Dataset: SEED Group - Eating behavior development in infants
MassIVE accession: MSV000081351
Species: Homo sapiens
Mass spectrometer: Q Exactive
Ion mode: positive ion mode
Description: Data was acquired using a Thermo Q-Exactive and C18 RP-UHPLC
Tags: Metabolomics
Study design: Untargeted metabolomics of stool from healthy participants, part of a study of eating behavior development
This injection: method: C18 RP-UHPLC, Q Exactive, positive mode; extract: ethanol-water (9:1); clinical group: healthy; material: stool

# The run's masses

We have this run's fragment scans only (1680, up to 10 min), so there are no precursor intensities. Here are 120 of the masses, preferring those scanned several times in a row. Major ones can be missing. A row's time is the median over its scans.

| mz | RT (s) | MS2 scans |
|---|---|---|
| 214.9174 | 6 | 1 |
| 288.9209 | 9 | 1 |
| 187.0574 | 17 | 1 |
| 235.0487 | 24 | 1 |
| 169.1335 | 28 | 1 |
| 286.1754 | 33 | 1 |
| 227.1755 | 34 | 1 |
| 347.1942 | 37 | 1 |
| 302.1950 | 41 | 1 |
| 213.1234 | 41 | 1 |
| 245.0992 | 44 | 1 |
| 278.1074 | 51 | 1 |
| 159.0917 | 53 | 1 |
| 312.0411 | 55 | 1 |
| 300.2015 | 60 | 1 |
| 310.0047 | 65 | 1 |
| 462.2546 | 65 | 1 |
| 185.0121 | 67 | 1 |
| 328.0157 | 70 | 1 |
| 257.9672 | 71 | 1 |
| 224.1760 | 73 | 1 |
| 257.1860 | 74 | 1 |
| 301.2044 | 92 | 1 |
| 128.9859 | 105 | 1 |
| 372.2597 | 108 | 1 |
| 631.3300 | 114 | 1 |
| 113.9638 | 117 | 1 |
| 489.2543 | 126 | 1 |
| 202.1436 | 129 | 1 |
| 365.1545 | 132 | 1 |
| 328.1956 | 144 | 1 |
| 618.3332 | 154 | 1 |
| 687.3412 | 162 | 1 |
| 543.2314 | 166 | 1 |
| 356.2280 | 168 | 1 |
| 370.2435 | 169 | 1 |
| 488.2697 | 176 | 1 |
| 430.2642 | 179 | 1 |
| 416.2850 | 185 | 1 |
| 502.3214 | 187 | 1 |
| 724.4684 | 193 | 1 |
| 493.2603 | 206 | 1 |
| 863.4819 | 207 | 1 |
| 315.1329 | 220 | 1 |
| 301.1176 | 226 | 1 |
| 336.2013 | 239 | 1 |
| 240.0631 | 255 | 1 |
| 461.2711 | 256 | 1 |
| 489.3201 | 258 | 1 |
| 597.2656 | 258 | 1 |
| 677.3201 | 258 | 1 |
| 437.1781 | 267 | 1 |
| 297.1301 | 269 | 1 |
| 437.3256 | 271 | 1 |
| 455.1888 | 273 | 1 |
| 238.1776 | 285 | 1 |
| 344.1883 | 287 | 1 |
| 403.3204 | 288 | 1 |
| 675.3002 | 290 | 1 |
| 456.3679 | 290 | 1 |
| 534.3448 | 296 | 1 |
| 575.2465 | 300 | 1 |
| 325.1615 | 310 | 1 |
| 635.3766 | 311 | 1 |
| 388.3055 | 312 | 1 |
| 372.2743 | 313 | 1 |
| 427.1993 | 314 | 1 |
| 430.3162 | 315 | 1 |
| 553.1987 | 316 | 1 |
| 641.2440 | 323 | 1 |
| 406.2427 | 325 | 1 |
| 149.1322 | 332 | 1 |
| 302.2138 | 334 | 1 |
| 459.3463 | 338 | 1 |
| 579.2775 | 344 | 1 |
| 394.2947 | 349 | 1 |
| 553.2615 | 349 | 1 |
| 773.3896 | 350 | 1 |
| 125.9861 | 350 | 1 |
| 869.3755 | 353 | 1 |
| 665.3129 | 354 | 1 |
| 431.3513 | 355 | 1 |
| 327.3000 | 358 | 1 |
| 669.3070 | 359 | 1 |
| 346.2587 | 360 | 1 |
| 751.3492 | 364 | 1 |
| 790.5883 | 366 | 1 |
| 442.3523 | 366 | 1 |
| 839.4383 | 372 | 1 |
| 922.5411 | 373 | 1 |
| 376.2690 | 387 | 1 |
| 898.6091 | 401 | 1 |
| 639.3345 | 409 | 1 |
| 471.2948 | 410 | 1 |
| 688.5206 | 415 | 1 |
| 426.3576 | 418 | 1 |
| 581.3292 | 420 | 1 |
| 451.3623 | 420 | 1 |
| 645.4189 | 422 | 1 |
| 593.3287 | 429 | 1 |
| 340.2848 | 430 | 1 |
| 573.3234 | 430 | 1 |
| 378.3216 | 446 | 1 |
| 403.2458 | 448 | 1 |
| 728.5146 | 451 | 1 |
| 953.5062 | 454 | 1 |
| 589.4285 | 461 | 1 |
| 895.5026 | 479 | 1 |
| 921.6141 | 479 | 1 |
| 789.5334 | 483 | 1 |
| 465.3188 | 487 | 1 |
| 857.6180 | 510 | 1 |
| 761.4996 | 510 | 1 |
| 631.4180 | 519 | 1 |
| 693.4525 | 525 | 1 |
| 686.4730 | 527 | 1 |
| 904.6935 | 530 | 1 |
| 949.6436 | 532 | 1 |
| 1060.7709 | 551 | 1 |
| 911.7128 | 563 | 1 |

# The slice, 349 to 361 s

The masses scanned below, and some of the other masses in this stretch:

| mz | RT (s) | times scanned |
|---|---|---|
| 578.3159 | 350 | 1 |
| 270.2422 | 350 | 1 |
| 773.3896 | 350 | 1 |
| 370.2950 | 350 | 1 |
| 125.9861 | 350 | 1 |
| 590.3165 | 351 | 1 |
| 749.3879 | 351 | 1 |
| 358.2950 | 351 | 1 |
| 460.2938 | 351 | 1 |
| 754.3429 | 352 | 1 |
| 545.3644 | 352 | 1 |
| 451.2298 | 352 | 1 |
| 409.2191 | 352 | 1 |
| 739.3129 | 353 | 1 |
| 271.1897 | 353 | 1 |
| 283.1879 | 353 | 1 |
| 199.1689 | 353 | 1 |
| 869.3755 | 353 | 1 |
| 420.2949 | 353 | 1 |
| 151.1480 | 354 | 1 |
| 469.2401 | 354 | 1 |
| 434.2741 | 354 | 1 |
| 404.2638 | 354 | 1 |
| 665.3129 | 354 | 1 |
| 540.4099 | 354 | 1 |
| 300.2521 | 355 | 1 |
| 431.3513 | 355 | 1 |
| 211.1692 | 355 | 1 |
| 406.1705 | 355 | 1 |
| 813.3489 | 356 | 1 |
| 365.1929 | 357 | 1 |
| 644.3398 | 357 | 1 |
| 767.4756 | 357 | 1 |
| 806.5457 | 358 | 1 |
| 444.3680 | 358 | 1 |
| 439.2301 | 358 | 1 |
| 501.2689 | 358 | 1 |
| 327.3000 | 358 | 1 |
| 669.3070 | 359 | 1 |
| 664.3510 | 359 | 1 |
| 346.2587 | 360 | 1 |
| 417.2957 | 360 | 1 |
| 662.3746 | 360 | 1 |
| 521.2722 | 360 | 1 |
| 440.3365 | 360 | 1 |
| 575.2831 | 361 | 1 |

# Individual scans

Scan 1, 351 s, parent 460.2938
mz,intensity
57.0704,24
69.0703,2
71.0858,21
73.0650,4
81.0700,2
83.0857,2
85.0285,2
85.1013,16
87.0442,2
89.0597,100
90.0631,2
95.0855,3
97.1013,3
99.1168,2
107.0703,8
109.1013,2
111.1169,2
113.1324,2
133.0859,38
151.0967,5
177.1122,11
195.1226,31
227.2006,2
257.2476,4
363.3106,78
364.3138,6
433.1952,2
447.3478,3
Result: [M+NH4]+ of C20H42O8S; a weak lead is CCCCCCCCCCCCOCCOCCOCCOCCOS(=O)(=O)O or something close to it. Estimated probability 0.56. Class: Organic sulfuric acids and derivatives.
Peaks: m/z 57.0704 C4H9+; m/z 71.0858 C5H11+; m/z 85.1013 C6H13+; m/z 89.0597 C4H9O2+; m/z 107.0703 C4H11O3+; m/z 151.0967 C6H15O4+; m/z 177.1122 C8H17O4+; m/z 195.1226 C8H19O5+; m/z 257.2476 C16H33O2+; m/z 363.3106 C20H43O5+ (loss of H3NO3S)

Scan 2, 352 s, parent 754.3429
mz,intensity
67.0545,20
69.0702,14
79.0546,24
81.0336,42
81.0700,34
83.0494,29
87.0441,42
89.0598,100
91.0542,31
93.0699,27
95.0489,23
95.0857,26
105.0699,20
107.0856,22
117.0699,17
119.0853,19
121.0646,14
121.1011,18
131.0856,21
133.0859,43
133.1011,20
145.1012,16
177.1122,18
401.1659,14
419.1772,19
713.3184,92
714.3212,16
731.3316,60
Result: Small ions: 145.1012 C11H13+, 131.0856 C10H11+, 121.1011 C9H13+, 119.0853 C9H11+, 117.0699 C9H9+, 107.0856 C8H11+, 105.0699 C8H9+, 95.0857 C7H11+, 93.0699 C7H9+, 91.0542 C7H7+, 89.0598 C4H9O2+, 87.0441 C4H7O2+, 83.0494 C5H7O+, 81.0700 C6H9+, 81.0336 C5H5O+, 79.0546 C6H7+, 69.0702 C5H9+, 67.0545 C5H7+. No formula scored well. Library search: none.

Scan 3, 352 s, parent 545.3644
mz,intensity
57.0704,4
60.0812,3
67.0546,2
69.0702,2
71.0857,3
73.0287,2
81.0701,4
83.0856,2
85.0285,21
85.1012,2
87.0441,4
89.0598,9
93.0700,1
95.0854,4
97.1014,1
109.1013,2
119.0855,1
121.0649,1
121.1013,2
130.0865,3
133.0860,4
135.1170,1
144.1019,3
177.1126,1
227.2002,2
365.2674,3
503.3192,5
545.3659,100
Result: Mass differences fit C3H6 to 503.3192. Small ions: 144.1019 C7H14NO2+, 135.1170 C10H15+, 130.0865 C6H12NO2+, 121.1013 C9H13+, 121.0649 C8H9O+, 119.0855 C9H11+, 109.1013 C8H13+, 97.1014 C7H13+, 95.0854 C7H11+, 93.0700 C7H9+, 89.0598 C4H9O2+, 87.0441 C4H7O2+, 85.1012 C6H13+, 85.0285 C4H5O2+, 83.0856 C6H11+, 81.0701 C6H9+, 73.0287 C3H5O2+, 71.0857 C5H11+, 69.0702 C5H9+, 67.0546 C5H7+, 60.0812 C3H10N+, 57.0704 C4H9+. No formula scored well. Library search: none.

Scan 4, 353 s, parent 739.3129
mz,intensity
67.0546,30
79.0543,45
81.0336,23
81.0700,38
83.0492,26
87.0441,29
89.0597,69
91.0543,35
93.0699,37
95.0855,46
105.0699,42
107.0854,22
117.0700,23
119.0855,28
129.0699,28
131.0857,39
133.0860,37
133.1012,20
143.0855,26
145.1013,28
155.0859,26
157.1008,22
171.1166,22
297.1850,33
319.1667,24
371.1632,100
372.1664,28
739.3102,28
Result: Tentative formulas, best first: C31H51N2O18+, score 0.51; C36H51O16+, score 0.17; C43H47O11+, score 0.10. Top candidate: [M+NH4]+ of C31H47NO18. Assuming C31H51N2O18+: fragment formulas: 371.1632 C25H23O3+, 319.1667 C17H23N2O4+, 297.1850 C20H25O2+, 171.1166 C13H15+, 157.1008 C12H13+, 155.0859 C12H11+, 145.1013 C11H13+, 143.0855 C11H11+, 131.0857 C10H11+, 129.0699 C10H9+, 119.0855 C9H11+, 117.0700 C9H9+, 107.0854 C8H11+, 105.0699 C8H9+, 95.0855 C7H11+, 93.0699 C7H9+, 91.0543 C7H7+, 89.0597 C4H9O2+, 87.0441 C4H7O2+, 83.0492 C5H7O+, 81.0700 C6H9+, 81.0336 C5H5O+, 79.0543 C6H7+, 67.0546 C5H7+. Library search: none.

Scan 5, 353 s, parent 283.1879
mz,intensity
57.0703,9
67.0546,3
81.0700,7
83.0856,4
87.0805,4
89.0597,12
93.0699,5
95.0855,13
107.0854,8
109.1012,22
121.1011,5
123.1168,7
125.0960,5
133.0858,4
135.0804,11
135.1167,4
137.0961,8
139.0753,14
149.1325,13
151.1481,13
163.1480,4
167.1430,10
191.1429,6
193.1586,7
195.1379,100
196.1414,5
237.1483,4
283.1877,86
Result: Ion C14H28NaO4+, likely [M+Na]+ of C14H28O4; structure open. A better scan would help confirm this. Estimated probability 0.74.
Peaks: m/z 57.0703 C4H9+; m/z 81.0700 C6H9+; m/z 93.0699 C7H9+; m/z 95.0855 C7H11+; m/z 107.0854 C8H11+; m/z 109.1012 C8H13+; m/z 121.1011 C9H13+; m/z 123.1168 C9H15+; m/z 125.0960 C8H13O+; m/z 135.0804 C9H11O+; m/z 135.1167 C10H15+; m/z 137.0961 C9H13O+; m/z 139.0753 C8H11O2+; m/z 149.1325 C11H17+; m/z 151.1481 C11H19+; m/z 167.1430 C11H19O+; m/z 191.1429 C13H19O+; m/z 193.1586 C13H21O+; m/z 195.1379 C12H19O2+; m/z 283.1877 C14H28NaO4+ precursor

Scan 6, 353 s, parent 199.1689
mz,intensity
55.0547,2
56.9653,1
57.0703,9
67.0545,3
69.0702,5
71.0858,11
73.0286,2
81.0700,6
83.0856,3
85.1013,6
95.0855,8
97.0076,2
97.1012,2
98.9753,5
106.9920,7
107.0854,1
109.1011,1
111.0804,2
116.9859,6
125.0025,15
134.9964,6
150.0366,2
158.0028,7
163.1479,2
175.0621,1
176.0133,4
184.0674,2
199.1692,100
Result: Best ion formula, uncertain: C12H23O2+. Estimated probability 0.83.
Peaks: m/z 55.0547 C4H7+ (loss of C8H16O2); m/z 57.0703 C4H9+ (loss of C8H14O2); m/z 67.0545 C5H7+ (loss of C7H16O2); m/z 69.0702 C5H9+ (loss of C7H14O2); m/z 71.0858 C5H11+ (loss of C7H12O2); m/z 73.0286 C3H5O2+ (loss of C9H18); m/z 81.0700 C6H9+ (loss of C6H14O2); m/z 83.0856 C6H11+ (loss of C6H12O2); m/z 85.1013 C6H13+ (loss of C6H10O2); m/z 95.0855 C7H11+ (loss of C5H12O2); m/z 97.1012 C7H13+ (loss of C5H10O2); m/z 107.0854 C8H11+; m/z 109.1011 C8H13+ (loss of C4H10O2); m/z 111.0804 C7H11O+ (loss of C5H12O); m/z 163.1479 C12H19+ (loss of 2 H2O); m/z 199.1692 C12H23O2+ precursor
Structure candidates for C12H24O3 [M+H-H2O]+, most likely first: 2-hydroxyethyl decanoate, CCCCCCCCCC(=O)OCCO, p=38%; none of these, p=62%

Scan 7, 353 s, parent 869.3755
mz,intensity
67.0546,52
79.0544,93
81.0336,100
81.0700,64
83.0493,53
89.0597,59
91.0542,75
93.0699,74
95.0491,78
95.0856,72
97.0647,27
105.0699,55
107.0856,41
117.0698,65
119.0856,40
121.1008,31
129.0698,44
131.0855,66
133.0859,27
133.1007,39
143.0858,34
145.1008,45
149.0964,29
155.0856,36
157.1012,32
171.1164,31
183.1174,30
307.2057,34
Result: Best ion formula, uncertain: C40H62NaO19+. This spectrum alone may not be enough to confirm it. Estimated probability 0.69.
Peaks: m/z 67.0546 C5H7+; m/z 79.0544 C6H7+; m/z 81.0336 C5H5O+; m/z 81.0700 C6H9+; m/z 83.0493 C5H7O+; m/z 89.0597 C4H9O2+; m/z 91.0542 C7H7+; m/z 93.0699 C7H9+; m/z 95.0491 C6H7O+; m/z 95.0856 C7H11+; m/z 97.0647 C6H9O+; m/z 105.0699 C8H9+; m/z 107.0856 C8H11+; m/z 117.0698 C9H9+; m/z 119.0856 C9H11+; m/z 121.1008 C9H13+; m/z 129.0698 C10H9+; m/z 131.0855 C10H11+; m/z 143.0858 C11H11+; m/z 145.1008 C11H13+; m/z 149.0964 C10H13O+; m/z 155.0856 C12H11+; m/z 157.1012 C12H13+; m/z 171.1164 C13H15+; m/z 183.1174 C14H15+; m/z 307.2057 C22H27O+

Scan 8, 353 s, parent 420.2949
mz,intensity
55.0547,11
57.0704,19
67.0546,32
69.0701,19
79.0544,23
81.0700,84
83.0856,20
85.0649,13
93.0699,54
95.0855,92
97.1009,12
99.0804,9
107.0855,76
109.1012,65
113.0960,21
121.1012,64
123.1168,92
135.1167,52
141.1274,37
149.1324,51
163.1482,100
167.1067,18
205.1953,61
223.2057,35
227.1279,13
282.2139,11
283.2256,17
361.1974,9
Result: Ion C21H42NO7+, likely [M+NH4]+ of C21H38O7; structure open. Estimated probability 0.98.
Peaks: m/z 55.0547 C4H7+; m/z 57.0704 C4H9+; m/z 67.0546 C5H7+; m/z 69.0701 C5H9+; m/z 79.0544 C6H7+; m/z 81.0700 C6H9+; m/z 83.0856 C6H11+; m/z 85.0649 C5H9O+; m/z 93.0699 C7H9+; m/z 95.0855 C7H11+; m/z 97.1009 C7H13+; m/z 99.0804 C6H11O+; m/z 107.0855 C8H11+; m/z 109.1012 C8H13+; m/z 113.0960 C7H13O+; m/z 121.1012 C9H13+; m/z 123.1168 C9H15+; m/z 135.1167 C10H15+; m/z 141.1274 C9H17O+; m/z 149.1324 C11H17+; m/z 163.1482 C12H19+; m/z 167.1067 C10H15O2+; m/z 205.1953 C15H25+; m/z 223.2057 C15H27O+ (loss of C6H15NO6); m/z 227.1279 C12H19O4+; m/z 283.2256 C17H31O3+ (loss of C4H11NO4)

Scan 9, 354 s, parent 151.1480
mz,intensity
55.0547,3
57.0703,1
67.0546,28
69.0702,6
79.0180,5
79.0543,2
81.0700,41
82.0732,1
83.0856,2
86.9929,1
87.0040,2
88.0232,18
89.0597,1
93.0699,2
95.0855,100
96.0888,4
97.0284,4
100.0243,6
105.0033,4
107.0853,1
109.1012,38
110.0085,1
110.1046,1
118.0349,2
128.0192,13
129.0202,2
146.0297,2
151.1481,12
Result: The ion is C11H19+. Estimated probability 1.00.
Peaks: m/z 67.0546 C5H7+ (loss of C6H12); m/z 69.0702 C5H9+ (loss of C6H10); m/z 81.0700 C6H9+ (loss of C5H10); m/z 95.0855 C7H11+ (loss of C4H8); m/z 109.1012 C8H13+ (loss of C3H6); m/z 151.1481 C11H19+ precursor

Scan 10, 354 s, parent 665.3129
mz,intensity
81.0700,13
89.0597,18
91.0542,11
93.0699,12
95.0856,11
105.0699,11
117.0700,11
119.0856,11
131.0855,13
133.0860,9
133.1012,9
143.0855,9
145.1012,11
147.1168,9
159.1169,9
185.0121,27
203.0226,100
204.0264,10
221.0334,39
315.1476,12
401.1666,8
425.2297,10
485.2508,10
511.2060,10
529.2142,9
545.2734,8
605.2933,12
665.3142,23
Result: Best ion formula, uncertain: C32H50NaO13+. This ion alone may not settle the call. Some main peaks are unassigned, so the spectrum may be mixed.

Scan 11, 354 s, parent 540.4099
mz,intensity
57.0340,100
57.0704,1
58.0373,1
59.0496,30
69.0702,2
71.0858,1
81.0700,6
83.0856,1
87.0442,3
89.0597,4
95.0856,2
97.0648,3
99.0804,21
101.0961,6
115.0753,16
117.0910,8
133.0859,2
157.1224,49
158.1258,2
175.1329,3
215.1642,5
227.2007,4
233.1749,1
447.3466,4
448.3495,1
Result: Ion C27H58NO9+, likely [M+NH4]+ of C27H54O9; structure open. Estimated probability 0.89. Class: Organooxygen compounds.
Peaks: m/z 57.0340 C3H5O+; m/z 59.0496 C3H7O+; m/z 81.0700 C6H9+; m/z 99.0804 C6H11O+; m/z 101.0961 C6H13O+; m/z 115.0753 C6H11O2+; m/z 117.0910 C6H13O2+; m/z 157.1224 C9H17O2+; m/z 215.1642 C12H23O3+
Structure candidates for C27H54O9 [M+NH4]+, most likely first: C=CCOCC(C)OCC(C)OCC(C)OCC(C)OCC(C)OCC(C)OCC(C)OCC(C)O (in silico), p=19%; C=CCOC(C)COC(C)COC(C)COC(C)COC(C)COC(C)COC(C)COC(C)CO (in silico), p=3%; none of these, p=78%

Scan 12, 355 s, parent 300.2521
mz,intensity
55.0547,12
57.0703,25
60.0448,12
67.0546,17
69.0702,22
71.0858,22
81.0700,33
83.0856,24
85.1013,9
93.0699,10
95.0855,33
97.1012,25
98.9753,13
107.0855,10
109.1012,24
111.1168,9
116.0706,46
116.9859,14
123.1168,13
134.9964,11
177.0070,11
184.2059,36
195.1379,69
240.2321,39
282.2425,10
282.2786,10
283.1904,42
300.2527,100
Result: Best ion formula, uncertain: C17H34NO3+. Estimated probability 0.73.
Peaks: m/z 55.0547 C4H7+; m/z 57.0703 C4H9+; m/z 60.0448 C2H6NO+; m/z 67.0546 C5H7+; m/z 69.0702 C5H9+; m/z 71.0858 C5H11+; m/z 81.0700 C6H9+; m/z 83.0856 C6H11+; m/z 85.1013 C6H13+; m/z 93.0699 C7H9+; m/z 95.0855 C7H11+; m/z 97.1012 C7H13+; m/z 107.0855 C8H11+; m/z 109.1012 C8H13+ (loss of C9H21NO3); m/z 111.1168 C8H15+ (loss of C9H19NO3); m/z 116.0706 C5H10NO2+ (loss of C12H24O); m/z 123.1168 C9H15+ (loss of C8H19NO3); m/z 184.2059 C12H26N+ (loss of C5H8O3); m/z 240.2321 C15H30NO+ (loss of C2H4O2); m/z 282.2425 C17H32NO2+ (loss of H2O); m/z 300.2527 C17H34NO3+ precursor

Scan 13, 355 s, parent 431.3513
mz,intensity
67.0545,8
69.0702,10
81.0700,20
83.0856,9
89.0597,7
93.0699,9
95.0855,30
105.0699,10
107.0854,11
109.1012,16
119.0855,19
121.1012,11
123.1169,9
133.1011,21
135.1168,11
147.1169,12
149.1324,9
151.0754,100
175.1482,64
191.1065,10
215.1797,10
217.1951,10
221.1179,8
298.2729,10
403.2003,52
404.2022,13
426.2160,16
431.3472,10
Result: Best ion formula, uncertain: C28H47O3+. Estimated probability 0.81.
Peaks: m/z 67.0545 C5H7+; m/z 69.0702 C5H9+; m/z 81.0700 C6H9+; m/z 83.0856 C6H11+; m/z 93.0699 C7H9+; m/z 95.0855 C7H11+; m/z 105.0699 C8H9+; m/z 107.0854 C8H11+; m/z 109.1012 C8H13+; m/z 119.0855 C9H11+; m/z 121.1012 C9H13+; m/z 123.1169 C9H15+; m/z 135.1168 C10H15+; m/z 147.1169 C11H15+; m/z 149.1324 C11H17+; m/z 151.0754 C9H11O2+; m/z 175.1482 C13H19+; m/z 191.1065 C12H15O2+; m/z 215.1797 C16H23+; m/z 217.1951 C16H25+; m/z 221.1179 C13H17O3+; m/z 431.3472 C28H47O3+ precursor

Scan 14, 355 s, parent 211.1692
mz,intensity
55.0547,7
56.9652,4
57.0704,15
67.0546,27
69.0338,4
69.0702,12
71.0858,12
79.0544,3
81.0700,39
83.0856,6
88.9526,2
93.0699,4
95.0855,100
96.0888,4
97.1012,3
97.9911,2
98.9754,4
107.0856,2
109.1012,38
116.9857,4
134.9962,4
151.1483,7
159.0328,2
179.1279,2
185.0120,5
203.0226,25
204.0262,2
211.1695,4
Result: The ion is C13H23O2+. Estimated probability 0.99.
Peaks: m/z 55.0547 C4H7+ (loss of C9H16O2); m/z 57.0704 C4H9+ (loss of C9H14O2); m/z 67.0546 C5H7+ (loss of C8H16O2); m/z 69.0338 C4H5O+ (loss of C9H18O); m/z 69.0702 C5H9+ (loss of C8H14O2); m/z 71.0858 C5H11+ (loss of C8H12O2); m/z 81.0700 C6H9+ (loss of C7H14O2); m/z 83.0856 C6H11+ (loss of C7H12O2); m/z 95.0855 C7H11+ (loss of C6H12O2); m/z 109.1012 C8H13+ (loss of C5H10O2); m/z 151.1483 C11H19+ (loss of C2H4O2); m/z 211.1695 C13H23O2+ precursor

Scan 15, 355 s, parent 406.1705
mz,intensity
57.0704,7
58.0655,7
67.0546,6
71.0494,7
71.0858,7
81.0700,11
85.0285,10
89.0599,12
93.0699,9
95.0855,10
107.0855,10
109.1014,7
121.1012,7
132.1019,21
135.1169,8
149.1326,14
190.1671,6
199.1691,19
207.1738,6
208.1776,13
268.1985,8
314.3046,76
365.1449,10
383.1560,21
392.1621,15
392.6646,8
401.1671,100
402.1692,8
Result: Best ion formula, uncertain: C17H28NO10+.

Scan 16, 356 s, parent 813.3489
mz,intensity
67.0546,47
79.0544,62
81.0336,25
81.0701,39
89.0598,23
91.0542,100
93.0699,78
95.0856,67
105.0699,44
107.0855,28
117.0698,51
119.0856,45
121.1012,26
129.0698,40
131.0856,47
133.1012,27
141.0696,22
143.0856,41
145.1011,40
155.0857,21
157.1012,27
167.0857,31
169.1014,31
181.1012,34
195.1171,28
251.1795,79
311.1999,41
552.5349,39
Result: Small ions: 169.1014 C13H13+, 157.1012 C12H13+, 155.0857 C12H11+, 145.1011 C11H13+, 143.0856 C11H11+, 141.0696 C11H9+, 131.0856 C10H11+, 129.0698 C10H9+, 121.1012 C9H13+, 119.0856 C9H11+, 117.0698 C9H9+, 107.0855 C8H11+, 105.0699 C8H9+, 95.0856 C7H11+, 93.0699 C7H9+, 91.0542 C7H7+, 89.0598 C4H9O2+, 81.0701 C6H9+, 81.0336 C5H5O+, 79.0544 C6H7+, 67.0546 C5H7+. No formula scored well. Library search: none.

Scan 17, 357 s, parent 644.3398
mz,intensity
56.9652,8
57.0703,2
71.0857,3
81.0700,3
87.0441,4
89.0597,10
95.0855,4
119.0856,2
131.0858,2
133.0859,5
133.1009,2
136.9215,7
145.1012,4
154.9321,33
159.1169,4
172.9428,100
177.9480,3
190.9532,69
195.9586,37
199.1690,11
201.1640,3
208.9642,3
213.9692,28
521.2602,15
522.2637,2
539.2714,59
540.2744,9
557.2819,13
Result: Small ions: 89.0597 C4H9O2+. No formula scored well. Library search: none.

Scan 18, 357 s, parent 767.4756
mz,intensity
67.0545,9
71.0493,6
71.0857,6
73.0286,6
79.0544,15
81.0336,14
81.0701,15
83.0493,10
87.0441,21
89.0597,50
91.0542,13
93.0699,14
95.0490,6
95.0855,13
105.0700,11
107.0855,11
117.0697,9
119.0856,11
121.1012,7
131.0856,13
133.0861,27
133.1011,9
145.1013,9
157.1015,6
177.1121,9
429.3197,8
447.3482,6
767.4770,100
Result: Ion C36H72NaO15+, likely [M+Na]+ of C36H72O15; structure open. A better scan would help confirm this. Estimated probability 0.75.
Peaks: m/z 67.0545 C5H7+; m/z 71.0493 C4H7O+; m/z 71.0857 C5H11+; m/z 73.0286 C3H5O2+; m/z 79.0544 C6H7+; m/z 81.0336 C5H5O+; m/z 81.0701 C6H9+; m/z 83.0493 C5H7O+; m/z 87.0441 C4H7O2+; m/z 89.0597 C4H9O2+; m/z 91.0542 C7H7+; m/z 93.0699 C7H9+; m/z 95.0490 C6H7O+; m/z 95.0855 C7H11+; m/z 105.0700 C8H9+; m/z 107.0855 C8H11+; m/z 117.0697 C9H9+; m/z 119.0856 C9H11+; m/z 121.1012 C9H13+; m/z 131.0856 C10H11+; m/z 145.1013 C11H13+; m/z 157.1015 C12H13+; m/z 177.1121 C8H17O4+; m/z 767.4770 C36H72NaO15+ precursor
Structure candidates for C36H72O15 [M+Na]+, most likely first: CCCCCCCCCC(=O)OCCOCCOCCOCCOCCOCCOCCOCCOCCOCCOCCOCCOCCO, p=38%; none of these, p=62%

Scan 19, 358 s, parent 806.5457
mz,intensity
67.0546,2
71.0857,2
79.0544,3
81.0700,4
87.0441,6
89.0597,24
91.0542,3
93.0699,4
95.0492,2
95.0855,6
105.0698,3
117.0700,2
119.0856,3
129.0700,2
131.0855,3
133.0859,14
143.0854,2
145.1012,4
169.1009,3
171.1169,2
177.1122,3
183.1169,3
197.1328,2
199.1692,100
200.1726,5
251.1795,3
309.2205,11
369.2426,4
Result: Ion C38H80NO16+, likely [M+NH4]+ of C38H76O16; structure open. Estimated probability 0.85.
Peaks: m/z 87.0441 C4H7O2+; m/z 89.0597 C4H9O2+; m/z 93.0699 C7H9+; m/z 95.0855 C7H11+; m/z 199.1692 C12H23O2+; m/z 309.2205 C22H29O+; m/z 369.2426 C24H33O3+
Structure candidates for C38H76O16 [M+NH4]+, most likely first: CCCCCCCCCC(=O)OCCOCCOCCOCCOCCOCCOCCOCCOCCOCCOCCOCCOCCOCCO, p=46%; none of these, p=54%

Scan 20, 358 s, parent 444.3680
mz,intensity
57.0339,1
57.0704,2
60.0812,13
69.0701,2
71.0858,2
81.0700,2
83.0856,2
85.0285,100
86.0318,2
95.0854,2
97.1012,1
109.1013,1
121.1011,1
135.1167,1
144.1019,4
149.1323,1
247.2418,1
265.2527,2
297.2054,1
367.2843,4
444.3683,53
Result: Lipid: CAR 18:0;O (C25H49NO5, [M+H]+).
Peaks: m/z 60.0812 C3H10N+; m/z 85.0285 C4H5O2+; m/z 367.2843 C22H39O4+; m/z 444.3683 C25H50NO5+ precursor

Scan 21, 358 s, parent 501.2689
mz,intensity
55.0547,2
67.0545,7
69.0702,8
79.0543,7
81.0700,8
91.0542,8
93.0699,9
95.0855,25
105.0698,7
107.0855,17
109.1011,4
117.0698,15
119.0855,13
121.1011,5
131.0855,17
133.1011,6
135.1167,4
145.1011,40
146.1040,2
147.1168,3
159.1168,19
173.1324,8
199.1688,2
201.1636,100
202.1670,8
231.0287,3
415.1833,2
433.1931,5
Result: Ion C25H41O10+, likely [M+H]+ of C25H40O10; structure open. Estimated probability 0.80.
Peaks: m/z 67.0545 C5H7+; m/z 69.0702 C5H9+; m/z 79.0543 C6H7+; m/z 81.0700 C6H9+; m/z 91.0542 C7H7+; m/z 93.0699 C7H9+; m/z 95.0855 C7H11+; m/z 105.0698 C8H9+; m/z 107.0855 C8H11+; m/z 117.0698 C9H9+; m/z 119.0855 C9H11+; m/z 121.1011 C9H13+; m/z 131.0855 C10H11+; m/z 145.1011 C11H13+; m/z 159.1168 C12H15+; m/z 173.1324 C13H17+; m/z 201.1636 C15H21+

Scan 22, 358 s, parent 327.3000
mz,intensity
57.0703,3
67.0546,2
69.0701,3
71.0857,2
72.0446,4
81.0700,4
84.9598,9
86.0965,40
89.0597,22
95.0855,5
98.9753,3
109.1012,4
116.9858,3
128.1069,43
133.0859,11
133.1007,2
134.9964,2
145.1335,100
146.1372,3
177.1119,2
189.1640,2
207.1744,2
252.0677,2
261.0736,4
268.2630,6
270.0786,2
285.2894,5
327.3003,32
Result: Ion C19H39N2O2+, likely [M+H]+ of C19H38N2O2; structure open. Estimated probability 0.98. Class: Carboximidic acids and derivatives.
Peaks: m/z 72.0446 C3H6NO+; m/z 81.0700 C6H9+; m/z 86.0965 C5H12N+; m/z 95.0855 C7H11+; m/z 128.1069 C7H14NO+ (loss of C12H25NO); m/z 145.1335 C7H17N2O+ (loss of C12H22O); m/z 268.2630 C17H34NO+ (loss of C2H5NO); m/z 285.2894 C17H37N2O+ (loss of C2H2O); m/z 327.3003 C19H39N2O2+ precursor
Structure candidates for C19H38N2O2 [M+H]+, most likely first: CCCCCCCCCCCC(=O)NCCCCCNC(C)=O (in silico), p=20%; none of these, p=80%

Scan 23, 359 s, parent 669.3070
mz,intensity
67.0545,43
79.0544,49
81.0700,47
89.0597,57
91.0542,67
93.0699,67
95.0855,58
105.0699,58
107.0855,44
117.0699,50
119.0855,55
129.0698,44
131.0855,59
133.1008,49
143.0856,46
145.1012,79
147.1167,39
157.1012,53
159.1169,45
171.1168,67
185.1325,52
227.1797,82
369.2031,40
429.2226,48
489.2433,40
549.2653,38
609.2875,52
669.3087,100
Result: Mass differences fit C2H4O2 to 609.2875, C6H12O6 to 489.2433. Small ions: 171.1168 C13H15+, 159.1169 C12H15+, 157.1012 C12H13+, 147.1167 C11H15+, 145.1012 C11H13+, 143.0856 C11H11+, 131.0855 C10H11+, 129.0698 C10H9+, 119.0855 C9H11+, 117.0699 C9H9+, 107.0855 C8H11+, 105.0699 C8H9+, 95.0855 C7H11+, 93.0699 C7H9+, 91.0542 C7H7+, 89.0597 C4H9O2+, 81.0700 C6H9+, 79.0544 C6H7+, 67.0545 C5H7+. Tentative formulas, best first: C28H49N2O16+, score 0.43; C40H45O9+, score 0.11. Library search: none.

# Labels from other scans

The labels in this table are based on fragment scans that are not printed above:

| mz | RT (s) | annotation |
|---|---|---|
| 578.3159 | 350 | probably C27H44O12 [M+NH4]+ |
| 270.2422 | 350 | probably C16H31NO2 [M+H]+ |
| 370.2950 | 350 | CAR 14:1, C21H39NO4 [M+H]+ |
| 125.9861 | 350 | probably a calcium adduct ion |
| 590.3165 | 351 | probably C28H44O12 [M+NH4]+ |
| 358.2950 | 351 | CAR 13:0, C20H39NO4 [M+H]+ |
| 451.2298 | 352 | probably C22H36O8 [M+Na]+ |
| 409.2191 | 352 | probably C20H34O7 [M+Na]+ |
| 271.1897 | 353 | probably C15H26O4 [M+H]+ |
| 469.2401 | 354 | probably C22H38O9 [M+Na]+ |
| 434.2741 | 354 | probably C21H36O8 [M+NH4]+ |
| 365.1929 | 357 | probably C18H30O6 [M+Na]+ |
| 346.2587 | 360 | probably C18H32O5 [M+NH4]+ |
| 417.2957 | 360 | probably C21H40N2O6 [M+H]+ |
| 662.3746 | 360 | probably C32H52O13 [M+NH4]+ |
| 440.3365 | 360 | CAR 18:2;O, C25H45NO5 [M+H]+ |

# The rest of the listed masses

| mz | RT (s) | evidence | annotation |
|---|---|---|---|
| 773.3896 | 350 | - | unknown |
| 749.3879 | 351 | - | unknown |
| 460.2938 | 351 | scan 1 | tentatively CCCCCCCCCCCCOCCOCCOCCOCCOS(=O)(=O)O or an isomer, C20H42O8S [M+NH4]+, usually a lab contaminant |
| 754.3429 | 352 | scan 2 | unknown |
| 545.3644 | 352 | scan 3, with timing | probably [M+Na]+ of the molecule that gives 540.4099 (C27H54O9) |
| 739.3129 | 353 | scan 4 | unknown |
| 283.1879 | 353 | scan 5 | probably C14H28O4 [M+Na]+ |
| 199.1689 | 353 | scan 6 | tentatively C12H23O2+ |
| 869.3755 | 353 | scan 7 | tentatively C40H62NaO19+ |
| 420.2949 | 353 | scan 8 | probably C21H38O7 [M+NH4]+ |
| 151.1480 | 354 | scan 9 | C11H19+ |
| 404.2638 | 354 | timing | probably [M+NH4]+ of the molecule that gives 409.2191 (C20H34O7) |
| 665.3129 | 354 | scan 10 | tentatively C32H50NaO13+ (the spectrum may be mixed) |
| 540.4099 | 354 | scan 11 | probably C27H54O9 [M+NH4]+ |
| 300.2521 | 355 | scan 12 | tentatively C17H34NO3+ |
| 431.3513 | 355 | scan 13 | tentatively C28H47O3+ |
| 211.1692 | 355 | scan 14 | C13H23O2+ |
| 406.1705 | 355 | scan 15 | tentatively C17H28NO10+ |
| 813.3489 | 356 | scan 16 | unknown |
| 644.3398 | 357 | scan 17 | unknown |
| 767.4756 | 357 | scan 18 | probably C36H72O15 [M+Na]+ |
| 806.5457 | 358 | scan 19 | probably C38H76O16 [M+NH4]+ |
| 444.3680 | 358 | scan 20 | CAR 18:0;O, C25H49NO5 [M+H]+ |
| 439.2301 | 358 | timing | probably [M+Na]+ of the molecule that gives 434.2741 (C21H36O8) |
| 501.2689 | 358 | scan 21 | probably C25H40O10 [M+H]+ |
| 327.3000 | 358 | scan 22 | probably C19H38N2O2 [M+H]+ |
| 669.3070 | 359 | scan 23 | unknown |
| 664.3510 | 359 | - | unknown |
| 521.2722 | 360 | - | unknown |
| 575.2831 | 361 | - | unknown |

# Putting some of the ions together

- At 352 s, 2 masses probably come from one molecule, C20H34O7: 409.2191 [M+Na]+ and 404.2638 [M+NH4]+.
- At 354 s, 2 masses probably come from one molecule, C21H36O8: 434.2741 [M+NH4]+ and 439.2301 [M+Na]+.
- At 354 s, 2 masses probably come from one molecule, C27H54O9: 540.4099 [M+NH4]+ and 545.3644 [M+Na]+.